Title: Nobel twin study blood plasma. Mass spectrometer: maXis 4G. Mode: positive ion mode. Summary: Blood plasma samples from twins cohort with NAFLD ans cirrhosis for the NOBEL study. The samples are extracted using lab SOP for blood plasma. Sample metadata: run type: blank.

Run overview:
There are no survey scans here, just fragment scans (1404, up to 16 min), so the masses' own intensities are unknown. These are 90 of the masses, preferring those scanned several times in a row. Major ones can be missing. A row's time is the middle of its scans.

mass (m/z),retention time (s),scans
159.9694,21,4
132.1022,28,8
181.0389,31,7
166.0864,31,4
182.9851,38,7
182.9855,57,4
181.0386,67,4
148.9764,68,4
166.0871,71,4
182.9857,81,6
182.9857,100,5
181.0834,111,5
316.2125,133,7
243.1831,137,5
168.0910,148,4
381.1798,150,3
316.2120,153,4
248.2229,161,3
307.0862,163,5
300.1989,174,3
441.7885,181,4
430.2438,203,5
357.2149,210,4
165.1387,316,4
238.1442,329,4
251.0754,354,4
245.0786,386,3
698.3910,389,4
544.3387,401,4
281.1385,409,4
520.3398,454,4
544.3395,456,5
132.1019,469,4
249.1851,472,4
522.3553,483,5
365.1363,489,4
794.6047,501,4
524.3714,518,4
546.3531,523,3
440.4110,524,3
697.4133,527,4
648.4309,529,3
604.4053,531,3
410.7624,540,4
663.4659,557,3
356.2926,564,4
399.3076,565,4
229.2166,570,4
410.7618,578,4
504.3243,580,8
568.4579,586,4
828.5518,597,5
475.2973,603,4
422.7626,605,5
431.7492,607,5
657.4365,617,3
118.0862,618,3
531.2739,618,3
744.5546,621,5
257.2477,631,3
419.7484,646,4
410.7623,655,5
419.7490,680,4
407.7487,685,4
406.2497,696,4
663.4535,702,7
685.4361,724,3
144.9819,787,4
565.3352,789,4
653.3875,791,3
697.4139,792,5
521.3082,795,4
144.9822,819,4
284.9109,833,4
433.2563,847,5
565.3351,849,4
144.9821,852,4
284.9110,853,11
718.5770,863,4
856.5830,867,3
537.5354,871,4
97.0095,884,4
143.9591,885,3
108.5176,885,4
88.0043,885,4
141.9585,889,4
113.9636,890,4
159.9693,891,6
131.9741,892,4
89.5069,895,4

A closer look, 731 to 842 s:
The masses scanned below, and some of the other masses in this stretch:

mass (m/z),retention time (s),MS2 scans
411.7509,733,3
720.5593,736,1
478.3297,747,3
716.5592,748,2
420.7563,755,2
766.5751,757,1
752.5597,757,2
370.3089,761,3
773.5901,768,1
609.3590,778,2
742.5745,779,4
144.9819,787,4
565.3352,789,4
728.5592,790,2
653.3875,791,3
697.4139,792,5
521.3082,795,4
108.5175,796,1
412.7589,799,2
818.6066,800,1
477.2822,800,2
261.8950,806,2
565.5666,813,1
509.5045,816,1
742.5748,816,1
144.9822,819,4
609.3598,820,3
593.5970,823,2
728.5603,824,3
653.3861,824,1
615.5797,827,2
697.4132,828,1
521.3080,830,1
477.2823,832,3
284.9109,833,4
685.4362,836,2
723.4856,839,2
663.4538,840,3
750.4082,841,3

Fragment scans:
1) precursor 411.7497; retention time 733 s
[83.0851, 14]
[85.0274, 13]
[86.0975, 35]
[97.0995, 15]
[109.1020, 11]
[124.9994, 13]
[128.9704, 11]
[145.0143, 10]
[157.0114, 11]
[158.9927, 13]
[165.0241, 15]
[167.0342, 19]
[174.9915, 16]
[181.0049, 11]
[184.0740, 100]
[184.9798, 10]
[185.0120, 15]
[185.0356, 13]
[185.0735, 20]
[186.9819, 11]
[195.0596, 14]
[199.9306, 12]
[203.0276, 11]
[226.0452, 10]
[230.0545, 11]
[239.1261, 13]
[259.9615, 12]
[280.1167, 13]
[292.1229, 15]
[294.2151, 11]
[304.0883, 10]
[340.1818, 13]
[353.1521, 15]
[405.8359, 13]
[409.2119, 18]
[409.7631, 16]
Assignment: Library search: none. Formula: undetermined. By mass alone: 109.1020 C8H13+, 83.0851 C6H11+.

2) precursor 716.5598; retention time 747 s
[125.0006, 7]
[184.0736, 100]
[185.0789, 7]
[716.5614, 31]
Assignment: Lipid: PC O-32:2 (C40H78NO7P, [M+H]+).
Assigned peaks:
  716.5614 precursor
  184.0736 C5H15NO4P+
  125.0006 C2H6O4P+

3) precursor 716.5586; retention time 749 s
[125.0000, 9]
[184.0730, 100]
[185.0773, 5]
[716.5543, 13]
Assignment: Lipid: PC O-32:2 (C40H78NO7P, [M+H]+).
Assigned peaks:
  716.5543 precursor
  184.0730 C5H15NO4P+
  125.0000 C2H6O4P+

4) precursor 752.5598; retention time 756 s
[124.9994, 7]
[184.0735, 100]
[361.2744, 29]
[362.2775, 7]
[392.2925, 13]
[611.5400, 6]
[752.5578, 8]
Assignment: Composition C43H79NO7P+; not identified further. Class: Glycerophospholipids.
Assigned peaks:
  752.5578 precursor
  611.5400 C41H71O3+
  361.2744 C23H37O3+
  184.0735 C5H15NO4P+
  124.9994 C2H6O4P+

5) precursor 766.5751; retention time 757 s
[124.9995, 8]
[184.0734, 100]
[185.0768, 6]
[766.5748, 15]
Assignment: Level 3: PC O-36:5 | C44H80NO7P | [M+H]+.
Assigned peaks:
  766.5748 precursor
  184.0734 C5H15NO4P+
  124.9995 C2H6O4P+

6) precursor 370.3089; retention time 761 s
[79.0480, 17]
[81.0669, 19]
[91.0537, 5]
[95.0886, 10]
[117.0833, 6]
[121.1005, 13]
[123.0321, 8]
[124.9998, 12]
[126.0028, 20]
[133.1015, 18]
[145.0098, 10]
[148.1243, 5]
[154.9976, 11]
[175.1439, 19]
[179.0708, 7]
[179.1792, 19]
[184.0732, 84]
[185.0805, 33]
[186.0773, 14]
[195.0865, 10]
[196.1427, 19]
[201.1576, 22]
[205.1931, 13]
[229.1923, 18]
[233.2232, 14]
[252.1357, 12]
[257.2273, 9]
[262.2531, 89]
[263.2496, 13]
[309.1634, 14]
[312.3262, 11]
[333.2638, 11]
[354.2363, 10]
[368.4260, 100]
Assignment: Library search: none. Formula: undetermined. By mass alone: 133.1015 C10H13+, 121.1005 C9H13+, 91.0537 C7H7+.

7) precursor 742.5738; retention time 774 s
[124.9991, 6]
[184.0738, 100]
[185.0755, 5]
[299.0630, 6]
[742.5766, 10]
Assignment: [M+H]+ of PC O-34:3, C42H80NO7P (rule-based lipid annotation).
Assigned peaks:
  742.5766 precursor
  184.0738 C5H15NO4P+
  124.9991 C2H6O4P+

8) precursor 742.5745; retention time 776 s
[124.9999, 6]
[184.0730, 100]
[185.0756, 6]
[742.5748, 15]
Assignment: Level 3: PC O-34:3 | C42H80NO7P | [M+H]+.
Assigned peaks:
  742.5748 precursor
  184.0730 C5H15NO4P+
  124.9999 C2H6O4P+

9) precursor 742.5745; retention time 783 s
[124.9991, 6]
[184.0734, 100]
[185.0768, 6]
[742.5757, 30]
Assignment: C42H81NO7P+; most likely C42H80NO7P as [M+H]+. No structure assigned. Class: Glycerophospholipids.
Assigned peaks:
  742.5757 precursor
  184.0734 C5H15NO4P+
  124.9991 C2H6O4P+

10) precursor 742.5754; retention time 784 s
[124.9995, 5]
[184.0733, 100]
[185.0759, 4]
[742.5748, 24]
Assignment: C42H81NO7P+; most likely C42H80NO7P as [M+H]+. No structure assigned. Class: Glycerophospholipids.
Assigned peaks:
  742.5748 precursor
  184.0733 C5H15NO4P+
  124.9995 C2H6O4P+

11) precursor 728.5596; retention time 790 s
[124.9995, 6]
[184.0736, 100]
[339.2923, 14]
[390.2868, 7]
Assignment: Composition C41H79NO7P+; not identified further. Class: Glycerophospholipids.
Assigned peaks:
  339.2923 C24H37N+•
  184.0736 C5H15NO4P+
  124.9995 C2H6O4P+

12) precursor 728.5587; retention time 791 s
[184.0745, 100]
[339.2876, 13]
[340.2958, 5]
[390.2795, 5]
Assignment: Composition C41H79NO7P+; not identified further. A better scan would help confirm this.

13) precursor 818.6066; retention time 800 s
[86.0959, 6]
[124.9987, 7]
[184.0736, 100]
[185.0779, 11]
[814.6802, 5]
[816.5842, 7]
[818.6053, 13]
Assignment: A weak lead: PC O-40:7, C48H84NO7P, [M+H]+. A better scan would help confirm this.
Assigned peaks:
  818.6053 precursor
  184.0736 C5H15NO4P+
  86.0959 C5H12N+

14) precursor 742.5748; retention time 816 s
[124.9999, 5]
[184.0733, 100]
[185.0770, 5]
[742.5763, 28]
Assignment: C42H81NO7P+; most likely C42H80NO7P as [M+H]+. No structure assigned. Class: Glycerophospholipids.
Assigned peaks:
  742.5763 precursor
  184.0733 C5H15NO4P+
  124.9999 C2H6O4P+

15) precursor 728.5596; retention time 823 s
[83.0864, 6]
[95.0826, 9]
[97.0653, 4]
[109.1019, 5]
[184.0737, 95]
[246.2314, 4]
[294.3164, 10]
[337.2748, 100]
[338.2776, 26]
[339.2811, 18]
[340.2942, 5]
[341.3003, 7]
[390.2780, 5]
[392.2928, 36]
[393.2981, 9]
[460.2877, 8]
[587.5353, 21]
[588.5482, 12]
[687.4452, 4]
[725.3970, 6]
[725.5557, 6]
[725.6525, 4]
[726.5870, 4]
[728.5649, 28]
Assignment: Composition C41H79NO7P+; not identified further. Class: Glycerophospholipids.
Assigned peaks:
  728.5649 precursor
  588.5482 C35H75NO3P+
  337.2748 C21H37O3+
  294.3164 C20H40N+
  184.0737 C5H15NO4P+
  109.1019 C8H13+
  97.0653 C6H9O+
  83.0864 C6H11+

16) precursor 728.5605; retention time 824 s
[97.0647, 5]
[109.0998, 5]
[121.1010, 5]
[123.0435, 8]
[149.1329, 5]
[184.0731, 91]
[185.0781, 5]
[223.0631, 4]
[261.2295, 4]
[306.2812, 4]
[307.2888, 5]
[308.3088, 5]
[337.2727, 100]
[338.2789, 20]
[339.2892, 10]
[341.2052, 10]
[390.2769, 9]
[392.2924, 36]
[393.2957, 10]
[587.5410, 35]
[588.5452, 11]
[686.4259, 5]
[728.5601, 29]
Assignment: Composition C41H79NO7P+; not identified further. Class: Glycerophospholipids.
Assigned peaks:
  587.5410 C39H71O3+
  392.2924 C20H43NO4P+
  339.2892 C21H39O3+
  337.2727 C21H37O3+
  184.0731 C5H15NO4P+
  149.1329 C11H17+
  123.0435 C7H7O2+
  121.1010 C9H13+
  97.0647 C6H9O+

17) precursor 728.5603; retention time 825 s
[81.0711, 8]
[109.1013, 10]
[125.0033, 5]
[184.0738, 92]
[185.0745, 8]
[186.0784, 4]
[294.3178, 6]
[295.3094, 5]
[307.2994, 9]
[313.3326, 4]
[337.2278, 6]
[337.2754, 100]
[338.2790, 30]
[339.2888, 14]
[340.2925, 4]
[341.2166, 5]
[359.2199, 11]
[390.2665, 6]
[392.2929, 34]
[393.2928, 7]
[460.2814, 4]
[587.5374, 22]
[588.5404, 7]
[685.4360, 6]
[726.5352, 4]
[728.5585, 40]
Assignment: Composition C41H79NO7P+; not identified further. Class: Glycerophospholipids.
Assigned peaks:
  728.5585 precursor
  587.5374 C39H71O3+
  460.2814 C23H43NO6P+
  339.2888 C21H39O3+
  337.2754 C21H37O3+
  307.2994 C21H39O+
  184.0738 C5H15NO4P+
  109.1013 C8H13+

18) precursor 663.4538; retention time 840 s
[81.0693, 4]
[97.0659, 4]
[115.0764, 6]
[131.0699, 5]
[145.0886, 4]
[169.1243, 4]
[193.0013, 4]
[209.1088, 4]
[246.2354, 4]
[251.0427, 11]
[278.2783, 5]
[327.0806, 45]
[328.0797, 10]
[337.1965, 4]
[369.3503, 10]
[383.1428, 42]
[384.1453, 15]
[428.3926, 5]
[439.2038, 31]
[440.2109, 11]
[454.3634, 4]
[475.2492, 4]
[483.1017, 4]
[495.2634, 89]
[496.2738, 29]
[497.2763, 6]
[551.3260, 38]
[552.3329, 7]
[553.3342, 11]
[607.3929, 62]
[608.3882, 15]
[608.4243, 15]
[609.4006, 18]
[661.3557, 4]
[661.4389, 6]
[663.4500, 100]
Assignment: C42H63O4P, [M+H]+: Tris(2,4-di-tert-butylphenyl)phosphate or an isomer (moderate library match). CC(C)(C)c1ccc(OP(=O)(Oc2ccc(C(C)(C)C)cc2C(C)(C)C)Oc2ccc(C(C)(C)C)cc2C(C)(C)C)c(C(C)(C)C)c1. Class: Organic acids and derivatives > Organic phosphoric acids and derivatives.
Assigned peaks:
  663.4500 precursor
  607.3929 C38H56O4P+
  551.3260 C34H48O4P+
  496.2738 C30H41O4P+•
  495.2634 C30H40O4P+
  440.2109 C26H33O4P+•
  439.2038 C26H32O4P+

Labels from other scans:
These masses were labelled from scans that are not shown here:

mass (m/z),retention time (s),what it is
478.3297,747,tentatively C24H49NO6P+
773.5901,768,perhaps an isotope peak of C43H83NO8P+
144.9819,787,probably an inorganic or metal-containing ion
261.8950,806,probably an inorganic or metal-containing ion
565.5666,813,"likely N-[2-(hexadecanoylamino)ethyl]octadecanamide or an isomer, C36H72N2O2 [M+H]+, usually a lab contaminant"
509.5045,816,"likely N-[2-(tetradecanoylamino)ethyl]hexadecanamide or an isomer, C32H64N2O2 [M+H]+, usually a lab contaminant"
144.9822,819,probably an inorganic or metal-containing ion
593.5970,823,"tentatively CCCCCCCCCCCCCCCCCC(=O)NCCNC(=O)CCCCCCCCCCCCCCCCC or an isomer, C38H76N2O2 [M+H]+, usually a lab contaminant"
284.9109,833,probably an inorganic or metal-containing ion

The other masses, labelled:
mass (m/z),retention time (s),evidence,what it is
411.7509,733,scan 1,not assigned
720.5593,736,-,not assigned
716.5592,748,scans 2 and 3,"PC O-32:2, C40H78NO7P [M+H]+"
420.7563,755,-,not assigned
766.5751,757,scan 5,"PC O-36:5, C44H80NO7P [M+H]+"
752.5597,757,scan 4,C43H79NO7P+
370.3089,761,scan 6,not assigned
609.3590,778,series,"likely an ethoxylated polymer, in a series 44.026 Da apart in neutral mass"
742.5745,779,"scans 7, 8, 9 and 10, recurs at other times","PC O-34:3, C42H80NO7P [M+H]+ (perhaps background, or a peak's tail)"
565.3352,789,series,"likely an ethoxylated polymer, in a series 44.026 Da apart in neutral mass"
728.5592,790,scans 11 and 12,C41H79NO7P+
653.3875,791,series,"likely an ethoxylated polymer, in a series 44.026 Da apart in neutral mass"
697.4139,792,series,"likely an ethoxylated polymer, in a series 44.026 Da apart in neutral mass"
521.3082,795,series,"likely an ethoxylated polymer, in a series 44.026 Da apart in neutral mass"
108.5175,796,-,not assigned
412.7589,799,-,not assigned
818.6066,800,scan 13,"tentatively PC O-40:7, C48H84NO7P [M+H]+"
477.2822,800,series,"likely an ethoxylated polymer, in a series 44.026 Da apart in neutral mass"
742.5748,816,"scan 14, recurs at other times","probably C42H80NO7P [M+H]+ (perhaps background, or a peak's tail)"
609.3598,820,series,"likely an ethoxylated polymer, in a series 44.026 Da apart in neutral mass"
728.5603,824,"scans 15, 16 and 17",C41H79NO7P+
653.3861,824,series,"likely an ethoxylated polymer, in a series 44.026 Da apart in neutral mass"
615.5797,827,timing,"probably [M+Na]+ of the molecule that gives 593.5970 (C38H76N2O2), usually a lab contaminant"
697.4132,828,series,"likely an ethoxylated polymer, in a series 44.026 Da apart in neutral mass"
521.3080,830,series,"likely an ethoxylated polymer, in a series 44.026 Da apart in neutral mass"
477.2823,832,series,"likely an ethoxylated polymer, in a series 44.026 Da apart in neutral mass"
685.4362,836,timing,"probably [M+Na]+ of the molecule that gives 663.4538 (tentatively Tris(2,4-di-tert-butylphenyl)phosphate or an isomer), usually a lab contaminant"
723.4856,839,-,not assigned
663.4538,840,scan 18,"tentatively Tris(2,4-di-tert-butylphenyl)phosphate or an isomer, C42H63O4P [M+H]+, usually a lab contaminant"
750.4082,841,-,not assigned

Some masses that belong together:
- At 823 s, 2 masses probably come from one molecule, tentatively CCCCCCCCCCCCCCCCCC(=O)NCCNC(=O)CCCCCCCCCCCCCCCCC or an isomer (C38H76N2O2), usually a lab contaminant: 593.5970 [M+H]+ and 615.5797 [M+Na]+.
- At 840 s, 2 masses probably come from one molecule, tentatively Tris(2,4-di-tert-butylphenyl)phosphate or an isomer (C42H63O4P), usually a lab contaminant: 663.4538 [M+H]+ and 685.4362 [M+Na]+.